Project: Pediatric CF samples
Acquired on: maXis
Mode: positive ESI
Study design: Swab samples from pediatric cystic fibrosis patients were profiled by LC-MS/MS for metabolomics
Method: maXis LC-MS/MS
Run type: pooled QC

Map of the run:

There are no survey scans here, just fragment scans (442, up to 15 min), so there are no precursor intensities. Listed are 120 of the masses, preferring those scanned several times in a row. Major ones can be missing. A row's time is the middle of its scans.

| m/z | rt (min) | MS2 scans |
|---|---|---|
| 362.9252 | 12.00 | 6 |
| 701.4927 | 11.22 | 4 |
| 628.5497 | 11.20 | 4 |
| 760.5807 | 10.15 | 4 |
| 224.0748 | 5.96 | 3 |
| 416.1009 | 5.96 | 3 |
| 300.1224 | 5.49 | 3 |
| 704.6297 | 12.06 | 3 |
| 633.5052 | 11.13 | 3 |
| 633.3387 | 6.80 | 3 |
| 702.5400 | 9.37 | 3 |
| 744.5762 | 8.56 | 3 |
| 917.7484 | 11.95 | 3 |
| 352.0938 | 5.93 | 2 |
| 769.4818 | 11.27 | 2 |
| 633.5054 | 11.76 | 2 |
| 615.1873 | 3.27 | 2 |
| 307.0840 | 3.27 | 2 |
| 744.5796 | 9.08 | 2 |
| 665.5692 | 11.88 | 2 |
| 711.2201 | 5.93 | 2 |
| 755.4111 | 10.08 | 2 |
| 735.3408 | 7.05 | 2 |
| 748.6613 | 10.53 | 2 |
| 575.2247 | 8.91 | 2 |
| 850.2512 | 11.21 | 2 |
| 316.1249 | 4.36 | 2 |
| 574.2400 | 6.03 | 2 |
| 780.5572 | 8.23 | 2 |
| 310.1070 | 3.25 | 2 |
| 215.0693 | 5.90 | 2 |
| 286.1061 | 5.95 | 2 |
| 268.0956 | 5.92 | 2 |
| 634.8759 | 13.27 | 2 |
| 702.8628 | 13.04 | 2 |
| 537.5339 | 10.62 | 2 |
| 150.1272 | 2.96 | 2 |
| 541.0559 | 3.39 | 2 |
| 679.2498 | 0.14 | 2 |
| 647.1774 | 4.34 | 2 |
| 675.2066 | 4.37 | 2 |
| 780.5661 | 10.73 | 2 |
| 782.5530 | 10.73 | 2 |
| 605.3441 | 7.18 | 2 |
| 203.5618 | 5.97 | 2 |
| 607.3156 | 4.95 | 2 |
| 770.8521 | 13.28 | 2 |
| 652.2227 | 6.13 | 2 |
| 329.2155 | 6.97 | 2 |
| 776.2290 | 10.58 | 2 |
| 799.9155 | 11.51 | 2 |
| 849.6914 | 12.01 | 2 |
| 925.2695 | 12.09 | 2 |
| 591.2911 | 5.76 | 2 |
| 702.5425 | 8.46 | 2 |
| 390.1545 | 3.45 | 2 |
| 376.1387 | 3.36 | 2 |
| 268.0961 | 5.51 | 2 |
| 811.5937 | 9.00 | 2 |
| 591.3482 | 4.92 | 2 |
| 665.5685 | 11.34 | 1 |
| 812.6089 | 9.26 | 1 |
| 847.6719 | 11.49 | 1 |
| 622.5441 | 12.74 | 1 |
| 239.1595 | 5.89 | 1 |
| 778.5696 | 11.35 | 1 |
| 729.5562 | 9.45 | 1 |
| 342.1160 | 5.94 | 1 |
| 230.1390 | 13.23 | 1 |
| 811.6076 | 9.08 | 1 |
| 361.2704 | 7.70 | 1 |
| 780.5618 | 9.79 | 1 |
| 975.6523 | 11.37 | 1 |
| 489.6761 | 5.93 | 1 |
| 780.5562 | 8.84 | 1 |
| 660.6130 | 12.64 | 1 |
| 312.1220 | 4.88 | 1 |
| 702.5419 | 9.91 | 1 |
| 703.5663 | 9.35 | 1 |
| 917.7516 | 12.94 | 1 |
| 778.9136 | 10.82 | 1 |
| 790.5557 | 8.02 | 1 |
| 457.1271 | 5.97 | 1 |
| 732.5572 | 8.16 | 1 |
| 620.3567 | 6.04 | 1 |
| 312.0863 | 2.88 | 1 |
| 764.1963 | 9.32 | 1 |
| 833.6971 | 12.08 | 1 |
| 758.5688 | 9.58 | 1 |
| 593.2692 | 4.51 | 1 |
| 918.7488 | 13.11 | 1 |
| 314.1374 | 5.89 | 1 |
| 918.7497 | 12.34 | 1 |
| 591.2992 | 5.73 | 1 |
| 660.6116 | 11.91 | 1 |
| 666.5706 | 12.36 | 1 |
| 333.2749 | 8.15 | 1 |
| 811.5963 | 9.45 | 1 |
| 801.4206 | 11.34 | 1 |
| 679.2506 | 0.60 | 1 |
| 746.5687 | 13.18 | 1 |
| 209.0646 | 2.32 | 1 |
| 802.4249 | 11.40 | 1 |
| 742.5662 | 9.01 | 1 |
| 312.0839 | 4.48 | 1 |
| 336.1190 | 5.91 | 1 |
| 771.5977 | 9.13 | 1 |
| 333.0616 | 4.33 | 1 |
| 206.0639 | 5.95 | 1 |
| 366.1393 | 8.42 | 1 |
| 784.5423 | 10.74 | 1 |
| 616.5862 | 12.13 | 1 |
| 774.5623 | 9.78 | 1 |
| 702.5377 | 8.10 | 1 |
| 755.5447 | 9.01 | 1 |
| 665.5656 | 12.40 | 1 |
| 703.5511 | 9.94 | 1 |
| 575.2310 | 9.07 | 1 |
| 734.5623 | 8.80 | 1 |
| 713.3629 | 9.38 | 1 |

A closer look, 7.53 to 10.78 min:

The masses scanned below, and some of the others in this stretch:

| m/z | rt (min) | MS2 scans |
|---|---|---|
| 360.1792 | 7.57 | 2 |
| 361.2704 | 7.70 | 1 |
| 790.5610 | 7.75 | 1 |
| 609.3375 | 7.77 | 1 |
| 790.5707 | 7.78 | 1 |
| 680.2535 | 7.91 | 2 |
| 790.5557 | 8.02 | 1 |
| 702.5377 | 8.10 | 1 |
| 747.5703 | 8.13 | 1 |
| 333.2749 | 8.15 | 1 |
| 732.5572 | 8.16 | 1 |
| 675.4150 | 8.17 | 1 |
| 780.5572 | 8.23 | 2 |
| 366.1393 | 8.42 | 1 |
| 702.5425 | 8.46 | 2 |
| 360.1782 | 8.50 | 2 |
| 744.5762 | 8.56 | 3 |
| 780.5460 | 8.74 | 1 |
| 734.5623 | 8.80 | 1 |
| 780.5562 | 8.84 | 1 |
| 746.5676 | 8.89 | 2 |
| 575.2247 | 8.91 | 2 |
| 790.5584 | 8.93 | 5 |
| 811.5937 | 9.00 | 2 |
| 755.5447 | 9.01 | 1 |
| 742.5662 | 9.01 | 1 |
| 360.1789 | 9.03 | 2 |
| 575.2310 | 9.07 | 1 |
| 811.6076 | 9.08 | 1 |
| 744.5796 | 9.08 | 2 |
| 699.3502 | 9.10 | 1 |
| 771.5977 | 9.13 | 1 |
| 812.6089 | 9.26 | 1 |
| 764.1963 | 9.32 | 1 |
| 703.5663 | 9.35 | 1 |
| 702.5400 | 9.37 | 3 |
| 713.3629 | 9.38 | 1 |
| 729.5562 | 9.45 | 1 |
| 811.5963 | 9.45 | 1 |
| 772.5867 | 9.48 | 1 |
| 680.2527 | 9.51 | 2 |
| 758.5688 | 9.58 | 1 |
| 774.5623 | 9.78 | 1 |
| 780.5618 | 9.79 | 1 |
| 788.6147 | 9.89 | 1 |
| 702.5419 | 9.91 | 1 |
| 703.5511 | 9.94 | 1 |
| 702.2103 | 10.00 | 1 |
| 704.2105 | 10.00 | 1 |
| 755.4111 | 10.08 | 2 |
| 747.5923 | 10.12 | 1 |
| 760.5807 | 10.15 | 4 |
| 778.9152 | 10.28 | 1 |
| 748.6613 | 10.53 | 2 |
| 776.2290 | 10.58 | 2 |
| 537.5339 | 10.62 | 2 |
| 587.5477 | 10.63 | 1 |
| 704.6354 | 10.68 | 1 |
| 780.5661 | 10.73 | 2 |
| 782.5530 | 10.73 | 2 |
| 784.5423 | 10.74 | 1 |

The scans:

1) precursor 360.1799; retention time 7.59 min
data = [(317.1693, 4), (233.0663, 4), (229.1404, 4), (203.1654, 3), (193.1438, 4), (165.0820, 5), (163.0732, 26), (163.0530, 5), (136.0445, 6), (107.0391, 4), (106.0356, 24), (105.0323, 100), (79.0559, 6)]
Best ion formula, uncertain: C20H26NO5+. Another ion of the same compound would help confirm this. Estimated probability 0.88.
Peak formulas, by exact mass: m/z 163.0530 C13H7+; m/z 105.0323 C7H5O+

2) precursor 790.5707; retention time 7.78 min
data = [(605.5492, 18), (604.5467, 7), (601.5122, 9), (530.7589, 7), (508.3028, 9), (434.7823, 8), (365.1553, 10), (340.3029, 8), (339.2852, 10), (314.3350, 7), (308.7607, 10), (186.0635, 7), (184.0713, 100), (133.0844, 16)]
Best ion formula, uncertain: C46H81NO7P+.

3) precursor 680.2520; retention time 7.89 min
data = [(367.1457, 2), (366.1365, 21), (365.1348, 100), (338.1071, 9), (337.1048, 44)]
Candidate ion formulas, none certain: C30H43NNaO15+, score 0.26.

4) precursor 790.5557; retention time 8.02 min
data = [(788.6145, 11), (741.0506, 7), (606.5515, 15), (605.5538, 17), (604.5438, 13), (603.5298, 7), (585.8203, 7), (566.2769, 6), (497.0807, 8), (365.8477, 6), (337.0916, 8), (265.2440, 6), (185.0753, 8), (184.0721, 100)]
C42H81NO10P+; most likely C42H80NO10P as [M+H]+. No structure assigned. Estimated probability 0.80. Class: Glycerophospholipids.
Peak formulas, by exact mass: m/z 604.5438 C35H75NO4P+; m/z 603.5298 C39H71O4+; m/z 184.0721 C5H15NO4P+

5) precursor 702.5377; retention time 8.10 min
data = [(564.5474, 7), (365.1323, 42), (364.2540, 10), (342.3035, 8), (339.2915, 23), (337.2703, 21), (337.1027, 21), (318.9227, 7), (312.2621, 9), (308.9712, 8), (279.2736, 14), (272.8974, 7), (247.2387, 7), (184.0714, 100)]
Precursor ion composition C39H77NO7P+; no structure assigned.
Peak formulas, by exact mass: m/z 339.2915 C24H37N+•

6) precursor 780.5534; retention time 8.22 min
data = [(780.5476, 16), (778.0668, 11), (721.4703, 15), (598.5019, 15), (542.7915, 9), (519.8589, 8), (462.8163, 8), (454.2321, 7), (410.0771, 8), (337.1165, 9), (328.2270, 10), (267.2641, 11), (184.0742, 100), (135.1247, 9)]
Likely the lipid PC 36:5 (C44H78NO8P, [M+H]+). Estimated probability 0.85.
Peak formulas, by exact mass: m/z 780.5476 C44H79NO8P+ precursor; m/z 454.2321 C23H37NO6P+; m/z 328.2270 C21H30NO2+

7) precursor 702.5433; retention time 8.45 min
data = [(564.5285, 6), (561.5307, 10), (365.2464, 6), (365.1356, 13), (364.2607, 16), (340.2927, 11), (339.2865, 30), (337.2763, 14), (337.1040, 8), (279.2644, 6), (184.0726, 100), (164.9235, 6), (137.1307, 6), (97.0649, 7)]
Best ion formula, uncertain: C39H77NO7P+. Estimated probability 0.80. Class: Glycerophospholipids. A better scan would help confirm this.
Peak formulas, by exact mass: m/z 365.2464 C25H33O2+; m/z 337.2763 C24H35N+•; m/z 184.0726 C5H15NO4P+; m/z 97.0649 C6H9O+

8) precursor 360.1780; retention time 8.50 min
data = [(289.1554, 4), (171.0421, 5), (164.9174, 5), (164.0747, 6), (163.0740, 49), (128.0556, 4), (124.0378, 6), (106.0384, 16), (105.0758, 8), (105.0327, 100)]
Best ion formula, uncertain: C20H26NO5+. Estimated probability 0.63.
Possible structures for C20H22O5 [M+NH4]+ (probability): Di(propylene glycol) dibenzoate, CC(COCC(C)OC(=O)c1ccccc1)OC(=O)c1ccccc1 0.29; 2-(2-benzoyloxypropoxy)propyl benzoate, CC(COC(=O)c1ccccc1)OCC(C)OC(=O)c1ccccc1 0.19; 2-(1-benzoyloxypropan-2-yloxy)propyl benzoate, CC(COC(=O)c1ccccc1)OC(C)COC(=O)c1ccccc1 0.06; 3-(3-benzoyloxypropoxy)propyl benzoate, O=C(OCCCOCCCOC(=O)c1ccccc1)c1ccccc1 0.04; not listed 0.42
Peak formulas, by exact mass: m/z 163.0740 C10H11O2+; m/z 105.0327 C7H5O+

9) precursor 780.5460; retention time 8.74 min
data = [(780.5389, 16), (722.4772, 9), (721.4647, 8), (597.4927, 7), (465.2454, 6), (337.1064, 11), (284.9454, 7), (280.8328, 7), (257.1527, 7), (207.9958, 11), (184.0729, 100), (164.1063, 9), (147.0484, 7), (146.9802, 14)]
Best ion formula, uncertain: C42H80NNaO8P+. Another ion of the same compound would help confirm this. Estimated probability 0.71.
Peak formulas, by exact mass: m/z 257.1527 C17H21O2+; m/z 164.1063 C10H14NO+

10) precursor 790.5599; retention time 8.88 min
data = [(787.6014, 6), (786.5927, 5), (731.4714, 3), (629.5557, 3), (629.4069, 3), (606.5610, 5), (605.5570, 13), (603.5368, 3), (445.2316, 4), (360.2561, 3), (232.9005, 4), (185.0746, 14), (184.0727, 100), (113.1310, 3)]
Best ion formula, uncertain: C42H81NO10P+. Estimated probability 0.88. Class: Glycerophospholipids. A better scan would help confirm this.
Peak formulas, by exact mass: m/z 445.2316 C22H38O7P+; m/z 184.0727 C5H15NO4P+

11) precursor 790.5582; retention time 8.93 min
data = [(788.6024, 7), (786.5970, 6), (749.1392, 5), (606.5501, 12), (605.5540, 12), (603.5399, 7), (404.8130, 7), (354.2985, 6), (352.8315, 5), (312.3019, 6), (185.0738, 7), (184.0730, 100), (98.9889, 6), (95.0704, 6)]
C42H81NO10P+; most likely C42H80NO10P as [M+H]+. No structure assigned. Estimated probability 0.76. Class: Glycerophospholipids.
Peak formulas, by exact mass: m/z 354.2985 C21H40NO3+; m/z 184.0730 C5H15NO4P+

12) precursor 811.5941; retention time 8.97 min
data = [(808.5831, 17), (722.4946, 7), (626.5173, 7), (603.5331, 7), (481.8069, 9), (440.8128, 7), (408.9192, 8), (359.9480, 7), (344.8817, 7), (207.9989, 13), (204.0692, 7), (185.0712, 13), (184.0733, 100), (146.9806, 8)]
Best ion formula, uncertain: C45H84N2O8P+.
Peak formulas, by exact mass: m/z 207.9989 C5H7NO6P+; m/z 184.0733 C5H15NO4P+

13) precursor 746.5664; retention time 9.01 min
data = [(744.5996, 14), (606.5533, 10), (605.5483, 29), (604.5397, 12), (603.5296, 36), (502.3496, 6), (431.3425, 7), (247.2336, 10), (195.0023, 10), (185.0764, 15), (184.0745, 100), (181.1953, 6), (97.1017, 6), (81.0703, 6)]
Composition C41H81NO8P+; not identified further. Estimated probability 0.99. Class: Glycerophospholipids.
Peak formulas, by exact mass: m/z 605.5483 C39H73O4+; m/z 604.5397 C35H75NO4P+; m/z 502.3496 C23H53NO8P+; m/z 181.1953 C13H25+; m/z 97.1017 C7H13+; m/z 81.0703 C6H9+

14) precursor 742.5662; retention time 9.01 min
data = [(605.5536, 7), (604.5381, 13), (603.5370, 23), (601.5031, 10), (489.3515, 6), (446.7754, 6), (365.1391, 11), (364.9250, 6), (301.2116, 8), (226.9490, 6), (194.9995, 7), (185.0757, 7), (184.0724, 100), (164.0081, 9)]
Best ion formula, uncertain: C40H82NNaO7P+. Another ion of the same compound would help confirm this. Estimated probability 0.78.
Peak formulas, by exact mass: m/z 164.0081 C2H8NNaO4P+

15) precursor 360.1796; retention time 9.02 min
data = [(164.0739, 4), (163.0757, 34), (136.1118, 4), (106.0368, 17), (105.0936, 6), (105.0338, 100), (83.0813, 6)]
Best ion formula, uncertain: C20H26NO5+. Estimated probability 0.63.
Possible structures for C20H22O5 [M+NH4]+ (probability): Di(propylene glycol) dibenzoate, CC(COCC(C)OC(=O)c1ccccc1)OC(=O)c1ccccc1 0.29; 2-(2-benzoyloxypropoxy)propyl benzoate, CC(COC(=O)c1ccccc1)OCC(C)OC(=O)c1ccccc1 0.19; 2-(1-benzoyloxypropan-2-yloxy)propyl benzoate, CC(COC(=O)c1ccccc1)OC(C)COC(=O)c1ccccc1 0.06; 3-(3-benzoyloxypropoxy)propyl benzoate, O=C(OCCCOCCCOC(=O)c1ccccc1)c1ccccc1 0.04; not listed 0.42
Peak formulas, by exact mass: m/z 163.0757 C10H11O2+; m/z 105.0338 C7H5O+

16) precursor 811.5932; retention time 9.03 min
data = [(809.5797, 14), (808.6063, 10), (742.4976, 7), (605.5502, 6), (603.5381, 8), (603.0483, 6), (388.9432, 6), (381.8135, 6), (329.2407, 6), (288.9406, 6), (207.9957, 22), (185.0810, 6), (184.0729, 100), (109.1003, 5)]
Best ion formula, uncertain: C45H84N2O8P+. Estimated probability 0.74. Class: Glycerophospholipids.
Peak formulas, by exact mass: m/z 185.0810 C9H13O4+; m/z 184.0729 C5H15NO4P+; m/z 109.1003 C8H13+

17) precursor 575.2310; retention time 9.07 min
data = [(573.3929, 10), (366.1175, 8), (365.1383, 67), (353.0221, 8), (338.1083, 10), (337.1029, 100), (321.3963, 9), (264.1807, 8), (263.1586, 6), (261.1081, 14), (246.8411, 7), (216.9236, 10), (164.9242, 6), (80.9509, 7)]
Best ion formula, uncertain: C31H35N4O5S+. Estimated probability 0.57.
Peak formulas, by exact mass: m/z 353.0221 C17H9N2O5S+; m/z 337.1029 C24H17S+; m/z 263.1586 C11H23N2O5+

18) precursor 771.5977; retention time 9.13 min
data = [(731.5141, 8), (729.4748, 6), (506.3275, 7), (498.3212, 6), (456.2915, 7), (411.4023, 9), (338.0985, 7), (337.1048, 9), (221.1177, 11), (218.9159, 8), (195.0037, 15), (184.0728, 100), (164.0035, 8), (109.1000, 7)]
A weak lead: SM 38:3;O3, C43H83N2O7P, [M+H]+. Estimated probability 0.57.
Peak formulas, by exact mass: m/z 221.1177 C13H17O3+; m/z 184.0728 C5H15NO4P+; m/z 109.1000 C8H13+

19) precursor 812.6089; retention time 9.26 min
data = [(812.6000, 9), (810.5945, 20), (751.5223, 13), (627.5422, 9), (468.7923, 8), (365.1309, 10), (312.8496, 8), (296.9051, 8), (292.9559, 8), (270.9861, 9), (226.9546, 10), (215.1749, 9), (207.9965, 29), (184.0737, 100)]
PC 38:3, C46H86NO8P, [M+H]+; phosphatidylcholine by its class-specific fragments. Only the total of carbons and double bonds is known.
Peak formulas, by exact mass: m/z 184.0737 C5H15NO4P+

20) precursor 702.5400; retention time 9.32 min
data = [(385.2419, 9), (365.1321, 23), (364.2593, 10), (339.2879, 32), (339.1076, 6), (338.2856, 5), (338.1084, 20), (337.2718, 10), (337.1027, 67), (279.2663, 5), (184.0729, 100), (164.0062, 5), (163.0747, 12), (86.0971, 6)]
Best ion formula, uncertain: C39H77NO7P+. Estimated probability 0.81. Class: Glycerophospholipids.
Peak formulas, by exact mass: m/z 364.2593 C18H39NO4P+; m/z 339.2879 C21H39O3+; m/z 337.2718 C21H37O3+; m/z 279.2663 C19H35O+; m/z 184.0729 C5H15NO4P+; m/z 163.0747 C10H11O2+; m/z 86.0971 C5H12N+

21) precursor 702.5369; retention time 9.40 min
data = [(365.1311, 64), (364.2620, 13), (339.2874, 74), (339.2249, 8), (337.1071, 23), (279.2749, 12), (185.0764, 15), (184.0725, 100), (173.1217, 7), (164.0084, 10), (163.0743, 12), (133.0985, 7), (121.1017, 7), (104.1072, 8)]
Best ion formula, uncertain: C39H77NO7P+. A better scan would help confirm this. Estimated probability 0.80.
Peak formulas, by exact mass: m/z 364.2620 C25H34NO+; m/z 339.2874 C21H39O3+; m/z 184.0725 C5H15NO4P+; m/z 163.0743 C10H11O2+; m/z 121.1017 C9H13+; m/z 104.1072 C5H14NO+

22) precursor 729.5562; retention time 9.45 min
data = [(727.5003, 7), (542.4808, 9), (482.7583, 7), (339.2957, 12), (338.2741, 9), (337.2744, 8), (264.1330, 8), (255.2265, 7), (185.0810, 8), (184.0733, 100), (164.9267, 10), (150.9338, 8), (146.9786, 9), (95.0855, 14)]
Small ions: 95.0855 C7H11+.

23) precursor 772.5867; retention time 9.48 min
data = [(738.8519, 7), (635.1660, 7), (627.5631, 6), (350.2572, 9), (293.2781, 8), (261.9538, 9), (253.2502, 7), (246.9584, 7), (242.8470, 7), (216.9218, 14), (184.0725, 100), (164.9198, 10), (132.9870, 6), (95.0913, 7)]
Best ion formula, uncertain: C43H83NO8P+. A better scan would help confirm this. Estimated probability 0.60.
Peak formulas, by exact mass: m/z 184.0725 C5H15NO4P+

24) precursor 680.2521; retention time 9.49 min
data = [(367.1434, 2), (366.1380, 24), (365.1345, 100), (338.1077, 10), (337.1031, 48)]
Candidate ion formulas, none certain: C30H43NNaO15+, score 0.21.

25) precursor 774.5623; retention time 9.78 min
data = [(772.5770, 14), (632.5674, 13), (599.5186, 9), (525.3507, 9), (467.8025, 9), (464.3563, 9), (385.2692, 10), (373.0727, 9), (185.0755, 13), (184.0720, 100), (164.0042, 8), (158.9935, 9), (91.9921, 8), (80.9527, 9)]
Likely the lipid PC 34:2;O (C42H80NO9P, [M+H]+). Estimated probability 0.74.
Peak formulas, by exact mass: m/z 385.2692 C18H42O6P+; m/z 184.0720 C5H15NO4P+

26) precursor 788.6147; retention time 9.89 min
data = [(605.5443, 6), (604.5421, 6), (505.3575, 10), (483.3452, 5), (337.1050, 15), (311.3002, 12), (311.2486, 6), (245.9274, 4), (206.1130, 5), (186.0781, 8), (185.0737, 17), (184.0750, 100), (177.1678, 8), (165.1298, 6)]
Likely the lipid PC 36:1 (C44H86NO8P, [M+H]+). Estimated probability 0.74.
Peak formulas, by exact mass: m/z 184.0750 C12H10NO+

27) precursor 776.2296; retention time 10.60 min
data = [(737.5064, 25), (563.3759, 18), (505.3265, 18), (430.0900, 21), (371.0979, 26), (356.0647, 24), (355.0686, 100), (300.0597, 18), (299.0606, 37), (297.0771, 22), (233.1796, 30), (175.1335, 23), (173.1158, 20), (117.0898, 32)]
Reads as siloxane background ion. A better scan would help confirm this. Estimated probability 0.93.

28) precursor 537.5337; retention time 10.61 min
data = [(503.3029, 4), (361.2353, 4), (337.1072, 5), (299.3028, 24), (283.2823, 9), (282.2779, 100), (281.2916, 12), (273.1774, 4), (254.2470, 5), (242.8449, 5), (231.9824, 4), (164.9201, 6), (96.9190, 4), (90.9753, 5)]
C34H69N2O2+; most likely C34H68N2O2 as [M+H]+. No structure assigned. A better scan would help confirm this. Estimated probability 0.73.
Possible structures for C34H68N2O2 [M+H]+ (probability): N-[2-(hexadecanoylamino)ethyl]hexadecanamide, CCCCCCCCCCCCCCCC(=O)NCCNC(=O)CCCCCCCCCCCCCCC 0.26; 2-hexyl-N-[2-(2-hexyldecanoylamino)ethyl]decanamide, CCCCCCCCC(CCCCCC)C(=O)NCCNC(=O)C(CCCCCC)CCCCCCCC 0.04; not listed 0.70
Peak formulas, by exact mass: m/z 282.2779 C18H36NO+; m/z 254.2470 C16H32NO+

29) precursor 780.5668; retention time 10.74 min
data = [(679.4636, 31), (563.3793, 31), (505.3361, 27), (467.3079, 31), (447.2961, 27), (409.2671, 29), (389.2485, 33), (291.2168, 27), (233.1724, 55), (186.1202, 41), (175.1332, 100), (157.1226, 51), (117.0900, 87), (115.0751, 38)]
Small ions: 157.1226 C9H17O2+, 115.0751 C6H11O2+.

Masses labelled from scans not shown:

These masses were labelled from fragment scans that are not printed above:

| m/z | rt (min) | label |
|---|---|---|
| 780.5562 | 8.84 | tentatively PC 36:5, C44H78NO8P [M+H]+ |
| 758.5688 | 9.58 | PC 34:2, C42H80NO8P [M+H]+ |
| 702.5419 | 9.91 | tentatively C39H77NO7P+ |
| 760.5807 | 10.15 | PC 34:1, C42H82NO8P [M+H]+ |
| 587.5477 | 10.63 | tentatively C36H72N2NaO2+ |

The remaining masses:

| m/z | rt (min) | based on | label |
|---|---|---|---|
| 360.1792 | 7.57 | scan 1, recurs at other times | tentatively C20H26NO5+ (perhaps background, or a peak's tail) |
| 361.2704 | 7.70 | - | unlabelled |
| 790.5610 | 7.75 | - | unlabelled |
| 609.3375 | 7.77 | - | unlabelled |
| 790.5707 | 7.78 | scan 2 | tentatively C46H81NO7P+ |
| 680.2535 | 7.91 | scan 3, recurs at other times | unlabelled (perhaps background, or a peak's tail) |
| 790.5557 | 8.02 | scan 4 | probably C42H80NO10P [M+H]+ |
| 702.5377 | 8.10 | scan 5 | C39H77NO7P+ |
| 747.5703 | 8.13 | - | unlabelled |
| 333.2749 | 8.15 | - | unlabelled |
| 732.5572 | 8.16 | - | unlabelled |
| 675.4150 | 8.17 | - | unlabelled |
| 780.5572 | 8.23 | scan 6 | likely PC 36:5, C44H78NO8P [M+H]+ |
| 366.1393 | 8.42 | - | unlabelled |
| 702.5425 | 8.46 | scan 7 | tentatively C39H77NO7P+ |
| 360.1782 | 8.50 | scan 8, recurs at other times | tentatively C20H26NO5+ (perhaps background, or a peak's tail) |
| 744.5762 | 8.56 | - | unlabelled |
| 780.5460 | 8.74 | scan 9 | tentatively C42H80NNaO8P+ |
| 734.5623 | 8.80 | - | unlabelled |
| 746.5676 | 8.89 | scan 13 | C41H81NO8P+ |
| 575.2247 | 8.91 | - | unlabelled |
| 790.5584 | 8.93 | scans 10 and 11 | probably C42H80NO10P [M+H]+ |
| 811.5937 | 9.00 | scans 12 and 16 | tentatively C45H84N2O8P+ |
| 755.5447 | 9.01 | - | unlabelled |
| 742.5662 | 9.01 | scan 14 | tentatively C40H82NNaO7P+ |
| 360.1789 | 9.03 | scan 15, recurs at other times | tentatively C20H26NO5+ (perhaps background, or a peak's tail) |
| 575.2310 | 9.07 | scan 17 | tentatively C31H35N4O5S+ |
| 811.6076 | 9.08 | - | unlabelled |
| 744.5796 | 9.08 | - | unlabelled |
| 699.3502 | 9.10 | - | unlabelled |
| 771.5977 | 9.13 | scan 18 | tentatively SM 38:3;O3, C43H83N2O7P [M+H]+ |
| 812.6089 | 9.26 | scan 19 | PC 38:3, C46H86NO8P [M+H]+ |
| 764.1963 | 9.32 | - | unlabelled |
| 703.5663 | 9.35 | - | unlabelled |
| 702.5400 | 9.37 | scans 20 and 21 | tentatively C39H77NO7P+ |
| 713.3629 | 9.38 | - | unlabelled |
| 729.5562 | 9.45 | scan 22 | unlabelled |
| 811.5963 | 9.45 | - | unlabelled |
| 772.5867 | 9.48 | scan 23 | tentatively C43H83NO8P+ |
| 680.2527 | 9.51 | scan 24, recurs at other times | unlabelled (perhaps background, or a peak's tail) |
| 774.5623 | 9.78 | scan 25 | likely PC 34:2;O, C42H80NO9P [M+H]+ |
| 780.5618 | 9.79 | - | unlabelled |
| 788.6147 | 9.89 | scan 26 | likely PC 36:1, C44H86NO8P [M+H]+ |
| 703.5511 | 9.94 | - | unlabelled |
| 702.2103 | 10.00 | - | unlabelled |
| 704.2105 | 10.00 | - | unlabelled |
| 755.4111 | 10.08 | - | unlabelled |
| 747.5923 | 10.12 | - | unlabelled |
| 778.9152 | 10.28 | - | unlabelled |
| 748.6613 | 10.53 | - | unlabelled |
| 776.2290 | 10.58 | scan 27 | probably a siloxane background ion |
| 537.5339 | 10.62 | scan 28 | probably C34H68N2O2 [M+H]+ |
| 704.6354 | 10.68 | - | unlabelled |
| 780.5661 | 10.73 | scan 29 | unlabelled |
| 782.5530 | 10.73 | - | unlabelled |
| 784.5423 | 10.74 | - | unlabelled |